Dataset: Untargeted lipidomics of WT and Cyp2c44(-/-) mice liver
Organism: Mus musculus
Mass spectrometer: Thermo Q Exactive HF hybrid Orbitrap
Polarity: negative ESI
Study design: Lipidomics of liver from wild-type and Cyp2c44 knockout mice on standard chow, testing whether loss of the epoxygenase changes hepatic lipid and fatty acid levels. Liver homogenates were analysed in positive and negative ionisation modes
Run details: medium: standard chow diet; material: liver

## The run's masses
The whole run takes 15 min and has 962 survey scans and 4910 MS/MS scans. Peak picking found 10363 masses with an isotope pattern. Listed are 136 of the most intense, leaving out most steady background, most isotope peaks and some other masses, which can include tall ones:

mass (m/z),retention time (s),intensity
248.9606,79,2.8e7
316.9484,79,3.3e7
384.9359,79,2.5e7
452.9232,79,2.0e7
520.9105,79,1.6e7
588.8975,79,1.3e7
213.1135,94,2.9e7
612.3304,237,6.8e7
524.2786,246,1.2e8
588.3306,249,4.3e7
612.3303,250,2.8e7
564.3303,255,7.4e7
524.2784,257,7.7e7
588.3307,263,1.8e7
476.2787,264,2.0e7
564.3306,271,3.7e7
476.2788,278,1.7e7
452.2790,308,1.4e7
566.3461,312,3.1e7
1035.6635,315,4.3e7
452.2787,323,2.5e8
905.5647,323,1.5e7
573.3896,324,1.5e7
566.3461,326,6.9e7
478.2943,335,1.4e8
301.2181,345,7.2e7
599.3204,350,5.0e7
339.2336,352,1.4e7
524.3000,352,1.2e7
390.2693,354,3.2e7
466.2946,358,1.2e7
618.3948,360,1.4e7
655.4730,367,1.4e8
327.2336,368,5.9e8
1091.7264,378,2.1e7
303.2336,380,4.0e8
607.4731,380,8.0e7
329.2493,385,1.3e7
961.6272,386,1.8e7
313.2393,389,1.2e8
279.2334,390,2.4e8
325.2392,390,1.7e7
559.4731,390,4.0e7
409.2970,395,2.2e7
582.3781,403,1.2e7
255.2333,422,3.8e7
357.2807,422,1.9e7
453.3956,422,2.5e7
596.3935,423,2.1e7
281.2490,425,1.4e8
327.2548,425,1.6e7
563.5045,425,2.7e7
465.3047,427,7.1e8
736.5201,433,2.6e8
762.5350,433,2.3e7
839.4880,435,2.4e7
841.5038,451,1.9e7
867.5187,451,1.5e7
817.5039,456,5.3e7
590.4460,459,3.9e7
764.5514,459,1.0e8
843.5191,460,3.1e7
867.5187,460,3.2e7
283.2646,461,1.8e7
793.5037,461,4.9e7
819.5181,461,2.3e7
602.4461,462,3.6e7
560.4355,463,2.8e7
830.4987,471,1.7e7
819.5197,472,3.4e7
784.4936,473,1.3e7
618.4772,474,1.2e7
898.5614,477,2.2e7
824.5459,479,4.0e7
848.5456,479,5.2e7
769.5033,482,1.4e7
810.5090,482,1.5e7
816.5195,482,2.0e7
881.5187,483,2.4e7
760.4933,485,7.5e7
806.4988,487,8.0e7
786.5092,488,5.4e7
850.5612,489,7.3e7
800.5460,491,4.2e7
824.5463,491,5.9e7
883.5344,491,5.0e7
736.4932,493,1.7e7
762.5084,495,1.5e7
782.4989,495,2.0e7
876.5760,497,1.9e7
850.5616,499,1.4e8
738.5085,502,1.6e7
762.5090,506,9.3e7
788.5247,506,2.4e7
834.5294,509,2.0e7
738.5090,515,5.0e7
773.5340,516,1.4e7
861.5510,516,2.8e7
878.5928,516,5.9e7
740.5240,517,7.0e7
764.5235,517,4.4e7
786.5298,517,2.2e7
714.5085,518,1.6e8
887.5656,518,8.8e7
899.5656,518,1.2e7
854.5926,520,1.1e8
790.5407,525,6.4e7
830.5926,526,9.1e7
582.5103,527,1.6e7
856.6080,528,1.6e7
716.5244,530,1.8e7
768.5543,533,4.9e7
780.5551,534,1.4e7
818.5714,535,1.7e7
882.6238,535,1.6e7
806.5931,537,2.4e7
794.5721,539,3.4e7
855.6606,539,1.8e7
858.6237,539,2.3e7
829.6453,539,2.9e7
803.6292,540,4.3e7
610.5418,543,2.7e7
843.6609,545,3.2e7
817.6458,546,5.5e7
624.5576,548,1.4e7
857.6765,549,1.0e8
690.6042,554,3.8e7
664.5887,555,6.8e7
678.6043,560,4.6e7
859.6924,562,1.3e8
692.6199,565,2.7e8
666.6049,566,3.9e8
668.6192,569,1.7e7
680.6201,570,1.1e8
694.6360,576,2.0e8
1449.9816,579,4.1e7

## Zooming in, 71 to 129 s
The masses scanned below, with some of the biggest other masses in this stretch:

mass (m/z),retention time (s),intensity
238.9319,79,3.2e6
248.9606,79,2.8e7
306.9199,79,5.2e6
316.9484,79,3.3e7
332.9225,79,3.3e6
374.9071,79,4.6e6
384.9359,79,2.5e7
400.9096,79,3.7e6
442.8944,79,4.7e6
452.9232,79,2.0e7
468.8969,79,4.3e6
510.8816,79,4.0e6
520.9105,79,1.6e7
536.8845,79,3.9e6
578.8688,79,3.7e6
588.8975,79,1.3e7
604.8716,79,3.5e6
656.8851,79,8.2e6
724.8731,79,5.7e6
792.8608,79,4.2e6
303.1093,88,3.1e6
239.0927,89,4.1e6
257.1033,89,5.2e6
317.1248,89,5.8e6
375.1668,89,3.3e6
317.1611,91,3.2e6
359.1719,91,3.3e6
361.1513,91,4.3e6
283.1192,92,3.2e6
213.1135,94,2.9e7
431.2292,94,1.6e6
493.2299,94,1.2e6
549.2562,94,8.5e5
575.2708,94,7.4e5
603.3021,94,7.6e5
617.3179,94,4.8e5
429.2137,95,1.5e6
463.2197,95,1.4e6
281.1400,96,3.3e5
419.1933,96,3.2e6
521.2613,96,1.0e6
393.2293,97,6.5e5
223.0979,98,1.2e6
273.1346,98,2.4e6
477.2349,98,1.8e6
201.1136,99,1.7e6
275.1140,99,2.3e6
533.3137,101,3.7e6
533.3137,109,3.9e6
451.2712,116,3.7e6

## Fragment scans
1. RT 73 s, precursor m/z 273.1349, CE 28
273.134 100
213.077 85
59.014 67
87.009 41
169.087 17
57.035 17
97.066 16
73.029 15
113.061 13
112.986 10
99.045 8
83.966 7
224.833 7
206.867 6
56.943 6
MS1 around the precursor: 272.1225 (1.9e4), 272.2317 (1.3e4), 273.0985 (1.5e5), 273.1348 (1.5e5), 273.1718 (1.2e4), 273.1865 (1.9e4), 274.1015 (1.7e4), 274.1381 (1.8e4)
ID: Composition C13H21O6-; not identified further.
Annotated peaks:
- 57.035 C3H5O-
- 59.014 C2H3O2-
- 73.029 C3H5O2-
- 87.009 C3H3O3-
- 97.066 C6H9O-
- 99.045 C5H7O2-
- 113.061 C6H9O2-
- 169.087 C9H13O3-
- 213.077 C10H13O5- (loss of C3H8O)
- 273.134 precursor

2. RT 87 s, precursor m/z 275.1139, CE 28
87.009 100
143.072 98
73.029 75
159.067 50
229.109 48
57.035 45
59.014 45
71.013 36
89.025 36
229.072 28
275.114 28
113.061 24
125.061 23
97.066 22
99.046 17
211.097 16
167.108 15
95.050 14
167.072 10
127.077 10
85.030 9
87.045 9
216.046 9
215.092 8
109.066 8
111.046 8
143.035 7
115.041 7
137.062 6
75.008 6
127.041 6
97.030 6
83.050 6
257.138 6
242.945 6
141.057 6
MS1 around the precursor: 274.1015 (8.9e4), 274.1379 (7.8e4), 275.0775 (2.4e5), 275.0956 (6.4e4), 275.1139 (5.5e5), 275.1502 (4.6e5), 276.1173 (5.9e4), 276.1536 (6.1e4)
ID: Composition C12H19O7-; not identified further.
Annotated peaks:
- 57.035 C3H5O-
- 59.014 C2H3O2-
- 71.013 C3H3O2-
- 73.029 C3H5O2-
- 75.008 C2H3O3-
- 83.050 C5H7O-
- 85.030 C4H5O2-
- 87.009 C3H3O3-
- 87.045 C4H7O2-
- 89.025 C3H5O3-
- 95.050 C6H7O-
- 97.030 C5H5O2-
- 97.066 C6H9O-
- 99.046 C5H7O2-
- 109.066 C7H9O-
- 111.046 C6H7O2-
- 113.061 C6H9O2-
- 115.041 C5H7O3-
- 125.061 C7H9O2-
- 127.077 C7H11O2-
- 137.062 C8H9O2-
- 141.057 C7H9O3-
- 143.035 C6H7O4-
- 143.072 C7H11O3-
- 159.067 C7H11O4-
- 167.072 C9H11O3-
- 167.108 C10H15O2-
- 211.097 C11H15O4- (loss of CH2O2 + H2O)
- 215.092 C10H15O5- (loss of C2H4O2)
- 229.072 C10H13O6- (loss of C2H6O)
- 229.109 C11H17O5- (loss of CH2O2)
- 275.114 precursor

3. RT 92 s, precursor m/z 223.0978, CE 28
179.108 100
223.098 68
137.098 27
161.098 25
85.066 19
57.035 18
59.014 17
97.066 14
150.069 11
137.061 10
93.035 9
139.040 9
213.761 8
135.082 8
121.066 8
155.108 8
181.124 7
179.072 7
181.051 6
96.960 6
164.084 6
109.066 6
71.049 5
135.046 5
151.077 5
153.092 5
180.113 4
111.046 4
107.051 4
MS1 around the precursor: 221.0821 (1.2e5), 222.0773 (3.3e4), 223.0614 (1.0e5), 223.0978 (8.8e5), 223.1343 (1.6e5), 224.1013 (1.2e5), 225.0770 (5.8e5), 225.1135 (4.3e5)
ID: Likely formula C12H16O4 ([M-H]-, ion C12H15O4-).
Annotated peaks:
- 57.035 C3H5O-
- 59.014 C2H3O2-
- 71.049 C4H7O-
- 85.066 C5H9O-
- 93.035 C6H5O-
- 97.066 C6H9O-
- 107.051 C7H7O-
- 109.066 C7H9O-
- 111.046 C6H7O2-
- 121.066 C8H9O-
- 135.046 C8H7O2- (loss of C4H8O2)
- 135.082 C9H11O- (loss of C3H4O3)
- 137.061 C8H9O2- (loss of C4H6O2)
- 137.098 C9H13O- (loss of C3H2O3)
- 139.040 C7H7O3- (loss of C5H8O)
- 150.069 C9H10O2-•
- 151.077 C9H11O2- (loss of C3H4O2)
- 153.092 C9H13O2- (loss of C3H2O2)
- 161.098 C11H13O- (loss of CH2O3)
- 179.072 C10H11O3- (loss of C2H4O)
- 179.108 C11H15O2- (loss of CO2)
- 181.051 C9H9O4- (loss of C3H6)
- 223.098 precursor

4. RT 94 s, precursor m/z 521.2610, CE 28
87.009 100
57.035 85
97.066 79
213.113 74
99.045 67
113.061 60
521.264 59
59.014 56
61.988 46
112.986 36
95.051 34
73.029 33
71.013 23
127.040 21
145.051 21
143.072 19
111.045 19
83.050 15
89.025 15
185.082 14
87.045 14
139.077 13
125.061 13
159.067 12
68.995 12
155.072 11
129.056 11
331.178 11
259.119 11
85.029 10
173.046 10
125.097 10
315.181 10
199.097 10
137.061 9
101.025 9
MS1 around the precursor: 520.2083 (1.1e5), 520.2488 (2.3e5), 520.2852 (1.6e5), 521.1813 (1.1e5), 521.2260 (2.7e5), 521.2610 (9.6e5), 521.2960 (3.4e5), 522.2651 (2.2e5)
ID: Ion formula probably C24H41O12-. This ion alone may not settle the call.
Annotated peaks:
- 57.035 C3H5O-
- 59.014 C2H3O2-
- 71.013 C3H3O2-
- 73.029 C3H5O2-
- 83.050 C5H7O-
- 85.029 C4H5O2-
- 87.009 C3H3O3-
- 87.045 C4H7O2-
- 89.025 C3H5O3-
- 95.051 C6H7O-
- 97.066 C6H9O-
- 99.045 C5H7O2-
- 101.025 C4H5O3-
- 111.045 C6H7O2-
- 113.061 C6H9O2-
- 125.061 C7H9O2-
- 125.097 C8H13O-
- 127.040 C6H7O3-
- 129.056 C6H9O3-
- 137.061 C8H9O2-
- 139.077 C8H11O2-
- 143.072 C7H11O3-
- 145.051 C6H9O4-
- 155.072 C8H11O3-
- 159.067 C7H11O4-
- 173.046 C7H9O5-
- 185.082 C9H13O4-
- 199.097 C10H15O4-
- 213.113 C11H17O4-
- 259.119 C12H19O6-
- 315.181 C16H27O6-
- 521.264 precursor

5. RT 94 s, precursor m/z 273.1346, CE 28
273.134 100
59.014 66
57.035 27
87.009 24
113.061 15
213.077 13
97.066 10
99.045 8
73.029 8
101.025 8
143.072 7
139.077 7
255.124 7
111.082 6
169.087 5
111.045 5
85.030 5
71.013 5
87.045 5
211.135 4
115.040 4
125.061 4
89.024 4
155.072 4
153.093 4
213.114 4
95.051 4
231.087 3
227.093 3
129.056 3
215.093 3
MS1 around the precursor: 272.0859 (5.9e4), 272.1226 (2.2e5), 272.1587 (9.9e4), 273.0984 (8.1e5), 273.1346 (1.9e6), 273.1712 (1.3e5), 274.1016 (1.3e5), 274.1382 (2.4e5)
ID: Composition C13H21O6-; not identified further.
Annotated peaks:
- 57.035 C3H5O-
- 59.014 C2H3O2-
- 71.013 C3H3O2-
- 73.029 C3H5O2-
- 85.030 C4H5O2-
- 87.009 C3H3O3-
- 87.045 C4H7O2-
- 89.024 C3H5O3-
- 95.051 C6H7O-
- 97.066 C6H9O-
- 99.045 C5H7O2-
- 101.025 C4H5O3-
- 111.045 C6H7O2-
- 111.082 C7H11O-
- 113.061 C6H9O2-
- 115.040 C5H7O3-
- 125.061 C7H9O2-
- 129.056 C6H9O3-
- 139.077 C8H11O2-
- 143.072 C7H11O3-
- 153.093 C9H13O2-
- 155.072 C8H11O3-
- 169.087 C9H13O3-
- 211.135 C12H19O3- (loss of CH2O3)
- 213.077 C10H13O5- (loss of C3H8O)
- 213.114 C11H17O4- (loss of C2H4O2)
- 215.093 C10H15O5- (loss of C3H6O)
- 227.093 C11H15O5- (loss of C2H6O)
- 231.087 C10H15O6- (loss of C3H6)
- 255.124 C13H19O5- (loss of H2O)
- 273.134 precursor

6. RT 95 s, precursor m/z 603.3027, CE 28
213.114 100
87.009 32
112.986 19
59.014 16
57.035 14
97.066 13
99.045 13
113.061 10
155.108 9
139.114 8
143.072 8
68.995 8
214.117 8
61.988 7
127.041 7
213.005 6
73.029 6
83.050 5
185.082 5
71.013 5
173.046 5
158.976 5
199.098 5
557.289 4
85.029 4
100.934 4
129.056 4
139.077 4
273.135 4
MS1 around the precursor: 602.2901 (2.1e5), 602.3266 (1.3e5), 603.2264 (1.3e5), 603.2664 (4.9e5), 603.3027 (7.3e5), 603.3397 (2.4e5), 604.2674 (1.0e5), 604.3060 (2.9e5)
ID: Small ions: 155.108 C9H15O2-, 143.072 C7H11O3-, 139.114 C9H15O-, 113.061 C6H9O2-, 99.045 C5H7O2-, 97.066 C6H9O-, 87.009 C3H3O3-, 83.050 C5H7O-, 59.014 C2H3O2-, 57.035 C3H5O-. The spectrum may be mixed.

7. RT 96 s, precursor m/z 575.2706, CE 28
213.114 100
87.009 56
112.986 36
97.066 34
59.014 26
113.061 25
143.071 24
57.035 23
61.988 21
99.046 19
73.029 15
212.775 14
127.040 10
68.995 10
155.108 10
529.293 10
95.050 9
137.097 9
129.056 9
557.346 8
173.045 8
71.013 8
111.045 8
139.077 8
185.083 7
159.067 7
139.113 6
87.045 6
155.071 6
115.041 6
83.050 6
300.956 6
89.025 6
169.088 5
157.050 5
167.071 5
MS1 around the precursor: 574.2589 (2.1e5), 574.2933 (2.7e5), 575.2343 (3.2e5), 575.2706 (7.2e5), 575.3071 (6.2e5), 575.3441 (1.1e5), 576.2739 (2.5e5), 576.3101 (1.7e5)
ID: Small ions: 169.088 C9H13O3-, 159.067 C7H11O4-, 155.108 C9H15O2-, 155.071 C8H11O3-, 143.071 C7H11O3-, 139.113 C9H15O-, 139.077 C8H11O2-, 137.097 C9H13O-, 129.056 C6H9O3-, 127.040 C6H7O3-, 115.041 C5H7O3-, 113.061 C6H9O2-, 111.045 C6H7O2-, 99.046 C5H7O2-, 97.066 C6H9O-, 95.050 C6H7O-, 89.025 C3H5O3-, 87.045 C4H7O2-, 87.009 C3H3O3-, 83.050 C5H7O-, 59.014 C2H3O2-, 57.035 C3H5O-. The spectrum may be mixed.

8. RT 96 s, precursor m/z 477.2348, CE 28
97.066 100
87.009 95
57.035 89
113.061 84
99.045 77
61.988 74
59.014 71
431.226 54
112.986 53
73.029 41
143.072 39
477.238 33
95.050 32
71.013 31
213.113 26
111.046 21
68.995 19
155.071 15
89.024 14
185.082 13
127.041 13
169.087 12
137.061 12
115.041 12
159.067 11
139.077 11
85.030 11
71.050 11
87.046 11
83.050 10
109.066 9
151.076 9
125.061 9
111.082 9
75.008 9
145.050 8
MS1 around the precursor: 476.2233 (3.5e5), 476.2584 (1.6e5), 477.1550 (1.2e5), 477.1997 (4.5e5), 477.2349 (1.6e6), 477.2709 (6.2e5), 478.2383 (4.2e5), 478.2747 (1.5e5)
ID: Composition C22H37O11-; not identified further.
Annotated peaks:
- 57.035 C3H5O-
- 59.014 C2H3O2-
- 71.013 C3H3O2-
- 71.050 C4H7O-
- 73.029 C3H5O2-
- 75.008 C2H3O3-
- 83.050 C5H7O-
- 85.030 C4H5O2-
- 87.009 C3H3O3-
- 87.046 C4H7O2-
- 89.024 C3H5O3-
- 95.050 C6H7O-
- 97.066 C6H9O-
- 99.045 C5H7O2-
- 109.066 C7H9O-
- 111.046 C6H7O2-
- 111.082 C7H11O-
- 113.061 C6H9O2-
- 115.041 C5H7O3-
- 125.061 C7H9O2-
- 127.041 C6H7O3-
- 137.061 C8H9O2-
- 139.077 C8H11O2-
- 143.072 C7H11O3-
- 145.050 C6H9O4-
- 151.076 C9H11O2-
- 155.071 C8H11O3-
- 159.067 C7H11O4-
- 169.087 C9H13O3-
- 185.082 C9H13O4-
- 213.113 C11H17O4-
- 477.238 precursor

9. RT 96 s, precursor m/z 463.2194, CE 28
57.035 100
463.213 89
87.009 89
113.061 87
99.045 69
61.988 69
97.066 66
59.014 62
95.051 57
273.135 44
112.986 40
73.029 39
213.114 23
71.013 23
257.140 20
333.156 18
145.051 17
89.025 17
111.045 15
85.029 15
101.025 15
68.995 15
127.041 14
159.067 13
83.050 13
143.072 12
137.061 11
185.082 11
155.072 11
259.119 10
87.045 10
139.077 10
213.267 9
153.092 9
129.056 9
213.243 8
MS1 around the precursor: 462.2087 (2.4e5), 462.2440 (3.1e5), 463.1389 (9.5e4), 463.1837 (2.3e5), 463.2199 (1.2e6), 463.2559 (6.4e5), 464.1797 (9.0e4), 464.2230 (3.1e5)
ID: Small ions: 159.067 C7H11O4-, 143.072 C7H11O3-, 139.077 C8H11O2-, 137.061 C8H9O2-, 129.056 C6H9O3-, 127.041 C6H7O3-, 113.061 C6H9O2-, 111.045 C6H7O2-, 101.025 C4H5O3-, 99.045 C5H7O2-, 97.066 C6H9O-, 95.051 C6H7O-, 89.025 C3H5O3-, 87.045 C4H7O2-, 87.009 C3H3O3-, 85.029 C4H5O2-, 83.050 C5H7O-, 59.014 C2H3O2-, 57.035 C3H5O-. Commonly read as 89.025 (lactate), though other structures fit.

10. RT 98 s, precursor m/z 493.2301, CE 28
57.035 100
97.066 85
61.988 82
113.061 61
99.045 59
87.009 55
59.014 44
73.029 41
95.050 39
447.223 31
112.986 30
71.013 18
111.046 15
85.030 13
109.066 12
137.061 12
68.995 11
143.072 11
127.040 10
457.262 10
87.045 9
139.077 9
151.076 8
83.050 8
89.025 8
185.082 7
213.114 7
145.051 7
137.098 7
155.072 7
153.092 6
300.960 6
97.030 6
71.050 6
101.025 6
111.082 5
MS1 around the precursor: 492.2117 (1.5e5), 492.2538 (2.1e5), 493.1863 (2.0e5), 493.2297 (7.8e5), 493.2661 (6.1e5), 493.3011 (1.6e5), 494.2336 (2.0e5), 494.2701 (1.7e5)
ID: Composition C22H37O12-; not identified further.
Annotated peaks:
- 57.035 C3H5O-
- 59.014 C2H3O2-
- 71.013 C3H3O2-
- 71.050 C4H7O-
- 73.029 C3H5O2-
- 83.050 C5H7O-
- 85.030 C4H5O2-
- 87.009 C3H3O3-
- 87.045 C4H7O2-
- 89.025 C3H5O3-
- 95.050 C6H7O-
- 97.030 C5H5O2-
- 97.066 C6H9O-
- 99.045 C5H7O2-
- 101.025 C4H5O3-
- 109.066 C7H9O-
- 111.046 C6H7O2-
- 111.082 C7H11O-
- 113.061 C6H9O2-
- 127.040 C6H7O3-
- 137.061 C8H9O2-
- 137.098 C9H13O-
- 139.077 C8H11O2-
- 143.072 C7H11O3-
- 145.051 C6H9O4-
- 151.076 C9H11O2-
- 153.092 C9H13O2-
- 155.072 C8H11O3-
- 185.082 C9H13O4-
- 213.114 C11H17O4-
- 447.223 C21H35O10- (loss of CH2O2)

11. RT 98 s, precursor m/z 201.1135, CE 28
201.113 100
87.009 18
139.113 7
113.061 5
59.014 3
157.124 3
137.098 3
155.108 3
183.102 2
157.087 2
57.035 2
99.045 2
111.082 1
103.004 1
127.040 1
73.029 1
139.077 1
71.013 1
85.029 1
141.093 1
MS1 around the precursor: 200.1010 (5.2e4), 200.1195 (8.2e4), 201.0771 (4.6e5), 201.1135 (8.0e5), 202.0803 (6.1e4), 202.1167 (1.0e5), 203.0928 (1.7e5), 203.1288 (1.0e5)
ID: Composition C10H17O4-; not identified further.
Annotated peaks:
- 57.035 C3H5O-
- 59.014 C2H3O2-
- 71.013 C3H3O2-
- 73.029 C3H5O2-
- 85.029 C4H5O2-
- 87.009 C3H3O3-
- 99.045 C5H7O2-
- 103.004 C3H3O4- (loss of C7H14)
- 111.082 C7H11O- (loss of C3H6O3)
- 113.061 C6H9O2- (loss of C4H8O2)
- 127.040 C6H7O3- (loss of C4H10O)
- 137.098 C9H13O- (loss of CH2O2 + H2O)
- 139.077 C8H11O2- (loss of C2H6O2)
- 139.113 C9H15O- (loss of CH2O3)
- 141.093 C8H13O2- (loss of C2H4O2)
- 155.108 C9H15O2- (loss of CH2O2)
- 157.087 C8H13O3- (loss of C2H4O)
- 157.124 C9H17O2- (loss of CO2)
- 183.102 C10H15O3- (loss of H2O)
- 201.113 precursor

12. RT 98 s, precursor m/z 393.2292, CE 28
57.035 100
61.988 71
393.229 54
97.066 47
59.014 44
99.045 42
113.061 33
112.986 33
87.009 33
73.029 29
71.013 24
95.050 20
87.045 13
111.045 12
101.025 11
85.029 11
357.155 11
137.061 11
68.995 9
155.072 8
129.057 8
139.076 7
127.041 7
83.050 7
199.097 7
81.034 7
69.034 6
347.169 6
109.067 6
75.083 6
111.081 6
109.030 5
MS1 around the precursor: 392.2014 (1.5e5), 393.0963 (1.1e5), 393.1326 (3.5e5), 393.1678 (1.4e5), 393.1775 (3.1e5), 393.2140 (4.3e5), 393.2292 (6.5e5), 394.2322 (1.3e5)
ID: Small ions: 155.072 C8H11O3-, 129.057 C6H9O3-, 127.041 C6H7O3-, 113.061 C6H9O2-, 111.045 C6H7O2-, 109.067 C7H9O-, 109.030 C6H5O2-, 101.025 C4H5O3-, 99.045 C5H7O2-, 97.066 C6H9O-, 95.050 C6H7O-, 87.045 C4H7O2-, 87.009 C3H3O3-, 85.029 C4H5O2-, 59.014 C2H3O2-, 57.035 C3H5O-. The spectrum may be mixed.

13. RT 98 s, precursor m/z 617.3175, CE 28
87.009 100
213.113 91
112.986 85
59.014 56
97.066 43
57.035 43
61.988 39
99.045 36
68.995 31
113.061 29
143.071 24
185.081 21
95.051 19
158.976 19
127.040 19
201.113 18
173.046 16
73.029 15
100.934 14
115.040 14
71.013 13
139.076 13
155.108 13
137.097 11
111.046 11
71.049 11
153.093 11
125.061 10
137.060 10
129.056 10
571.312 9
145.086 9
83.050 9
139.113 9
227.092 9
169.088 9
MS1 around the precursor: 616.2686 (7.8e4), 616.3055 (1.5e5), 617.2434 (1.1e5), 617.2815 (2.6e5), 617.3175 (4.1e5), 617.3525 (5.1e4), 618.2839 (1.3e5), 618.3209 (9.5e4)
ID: Small ions: 169.088 C9H13O3-, 155.108 C9H15O2-, 153.093 C9H13O2-, 143.071 C7H11O3-, 139.113 C9H15O-, 137.097 C9H13O-, 129.056 C6H9O3-, 115.040 C5H7O3-, 113.061 C6H9O2-, 111.046 C6H7O2-, 99.045 C5H7O2-, 97.066 C6H9O-, 95.051 C6H7O-, 87.009 C3H3O3-, 59.014 C2H3O2-, 57.035 C3H5O-. The spectrum may be mixed.

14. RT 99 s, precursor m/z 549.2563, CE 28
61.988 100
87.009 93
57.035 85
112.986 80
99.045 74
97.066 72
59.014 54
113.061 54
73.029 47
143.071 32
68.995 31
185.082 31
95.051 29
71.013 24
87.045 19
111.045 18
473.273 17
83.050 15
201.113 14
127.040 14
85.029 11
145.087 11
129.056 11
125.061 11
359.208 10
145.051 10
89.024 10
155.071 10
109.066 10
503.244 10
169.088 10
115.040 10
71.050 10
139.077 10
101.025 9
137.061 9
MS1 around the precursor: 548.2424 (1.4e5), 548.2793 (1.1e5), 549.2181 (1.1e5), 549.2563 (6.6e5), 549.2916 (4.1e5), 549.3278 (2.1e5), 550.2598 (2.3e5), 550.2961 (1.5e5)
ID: Ion formula probably C25H41O13-. This ion alone may not settle the call. The spectrum may be mixed.
Annotated peaks:
- 57.035 C3H5O-
- 59.014 C2H3O2-
- 71.050 C4H7O-
- 73.029 C3H5O2-
- 83.050 C5H7O-
- 85.029 C4H5O2-
- 87.009 C3H3O3-
- 87.045 C4H7O2-
- 89.024 C3H5O3-
- 95.051 C6H7O-
- 97.066 C6H9O-
- 99.045 C5H7O2-
- 101.025 C4H5O3-
- 109.066 C7H9O-
- 111.045 C6H7O2-
- 113.061 C6H9O2-
- 115.040 C5H7O3-
- 125.061 C7H9O2-
- 127.040 C6H7O3-
- 129.056 C6H9O3-
- 137.061 C8H9O2-
- 139.077 C8H11O2-
- 143.071 C7H11O3-
- 145.051 C6H9O4-
- 145.087 C7H13O3-
- 155.071 C8H11O3-
- 169.088 C9H13O3-
- 185.082 C9H13O4-
- 201.113 C10H17O4-
- 359.208 C18H31O7-

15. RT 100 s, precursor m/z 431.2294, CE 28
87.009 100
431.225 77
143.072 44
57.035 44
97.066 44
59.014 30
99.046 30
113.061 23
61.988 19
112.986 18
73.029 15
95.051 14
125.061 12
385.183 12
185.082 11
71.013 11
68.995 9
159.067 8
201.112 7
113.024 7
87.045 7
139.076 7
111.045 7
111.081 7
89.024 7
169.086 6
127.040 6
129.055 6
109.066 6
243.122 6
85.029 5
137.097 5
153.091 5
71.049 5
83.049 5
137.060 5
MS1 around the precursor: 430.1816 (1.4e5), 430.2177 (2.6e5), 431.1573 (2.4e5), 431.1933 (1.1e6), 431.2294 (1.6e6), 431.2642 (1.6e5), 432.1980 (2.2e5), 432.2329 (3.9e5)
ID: Small ions: 143.072 C7H11O3-, 125.061 C7H9O2-, 113.061 C6H9O2-, 99.046 C5H7O2-, 97.066 C6H9O-, 95.051 C6H7O-, 87.045 C4H7O2-, 87.009 C3H3O3-, 85.029 C4H5O2-, 73.029 C3H5O2-, 59.014 C2H3O2-, 57.035 C3H5O-. Tentative formulas, best first: C22H31N4O5- 0.09.

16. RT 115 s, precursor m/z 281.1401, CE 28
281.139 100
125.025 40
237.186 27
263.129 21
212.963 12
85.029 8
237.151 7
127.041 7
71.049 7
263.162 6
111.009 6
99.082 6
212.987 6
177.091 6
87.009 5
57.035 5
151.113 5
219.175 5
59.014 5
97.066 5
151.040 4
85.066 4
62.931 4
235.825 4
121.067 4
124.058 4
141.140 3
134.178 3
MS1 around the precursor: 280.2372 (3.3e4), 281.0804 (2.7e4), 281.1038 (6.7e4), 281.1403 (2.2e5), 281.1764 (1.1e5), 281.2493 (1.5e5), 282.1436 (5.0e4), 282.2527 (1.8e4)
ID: Composition C15H21O5-; not identified further.
Annotated peaks:
- 57.035 C3H5O-
- 59.014 C2H3O2-
- 85.029 C4H5O2-
- 85.066 C5H9O-
- 87.009 C3H3O3-
- 97.066 C6H9O-
- 99.082 C6H11O-
- 111.009 C5H3O3-
- 125.025 C6H5O3-
- 127.041 C6H7O3-
- 151.040 C8H7O3-
- 151.113 C10H15O-
- 177.091 C11H13O2-
- 263.129 C15H19O4- (loss of H2O)
- 281.139 precursor

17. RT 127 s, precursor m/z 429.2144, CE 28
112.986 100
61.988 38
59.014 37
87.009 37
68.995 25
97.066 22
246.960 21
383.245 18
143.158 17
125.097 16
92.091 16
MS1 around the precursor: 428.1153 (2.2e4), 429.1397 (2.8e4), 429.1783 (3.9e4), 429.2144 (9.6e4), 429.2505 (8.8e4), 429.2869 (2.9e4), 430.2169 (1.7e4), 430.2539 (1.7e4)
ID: Small ions: 125.097 C8H13O-, 97.066 C6H9O-, 87.009 C3H3O3-, 59.014 C2H3O2-. The spectrum may be mixed.

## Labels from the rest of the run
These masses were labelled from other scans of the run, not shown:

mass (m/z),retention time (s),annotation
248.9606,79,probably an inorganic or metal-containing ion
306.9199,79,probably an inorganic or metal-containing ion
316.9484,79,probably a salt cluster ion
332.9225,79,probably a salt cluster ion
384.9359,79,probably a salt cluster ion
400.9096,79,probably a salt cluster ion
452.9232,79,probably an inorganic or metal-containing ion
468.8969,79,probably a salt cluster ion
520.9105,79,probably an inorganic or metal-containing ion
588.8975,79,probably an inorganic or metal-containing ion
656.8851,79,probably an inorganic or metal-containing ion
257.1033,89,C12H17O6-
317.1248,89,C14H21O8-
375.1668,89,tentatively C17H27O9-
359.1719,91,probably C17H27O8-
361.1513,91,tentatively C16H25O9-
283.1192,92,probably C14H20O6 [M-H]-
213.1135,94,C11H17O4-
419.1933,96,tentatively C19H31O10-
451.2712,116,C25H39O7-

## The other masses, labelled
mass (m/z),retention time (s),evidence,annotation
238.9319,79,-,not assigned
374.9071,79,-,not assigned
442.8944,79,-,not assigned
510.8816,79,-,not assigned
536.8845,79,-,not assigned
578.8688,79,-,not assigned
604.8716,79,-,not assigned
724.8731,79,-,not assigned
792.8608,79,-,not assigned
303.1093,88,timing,probably [M+HCOO]- of the molecule that gives 257.1033 (C12H18O6)
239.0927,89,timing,probably [M-H-H2O]- of the molecule that gives 257.1033 (C12H18O6)
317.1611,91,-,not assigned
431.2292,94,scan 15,not assigned
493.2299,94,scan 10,C22H37O12-
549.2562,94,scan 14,tentatively C25H41O13- (the spectrum may be mixed)
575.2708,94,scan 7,not assigned
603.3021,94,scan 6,not assigned
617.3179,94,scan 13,not assigned
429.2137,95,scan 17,not assigned
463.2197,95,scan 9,not assigned
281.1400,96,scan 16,C15H21O5-
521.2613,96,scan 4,tentatively C24H41O12-
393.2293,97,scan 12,not assigned
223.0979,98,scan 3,probably C12H16O4 [M-H]-
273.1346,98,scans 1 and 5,C13H21O6-
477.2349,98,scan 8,C22H37O11-
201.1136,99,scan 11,C10H17O4-
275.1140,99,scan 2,C12H19O7-
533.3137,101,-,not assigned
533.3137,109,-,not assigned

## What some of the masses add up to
- At 89 s, 3 masses probably come from one molecule, C12H18O6: 257.1033 [M-H]-, 303.1093 [M+HCOO]- and 239.0927 [M-H-H2O]-.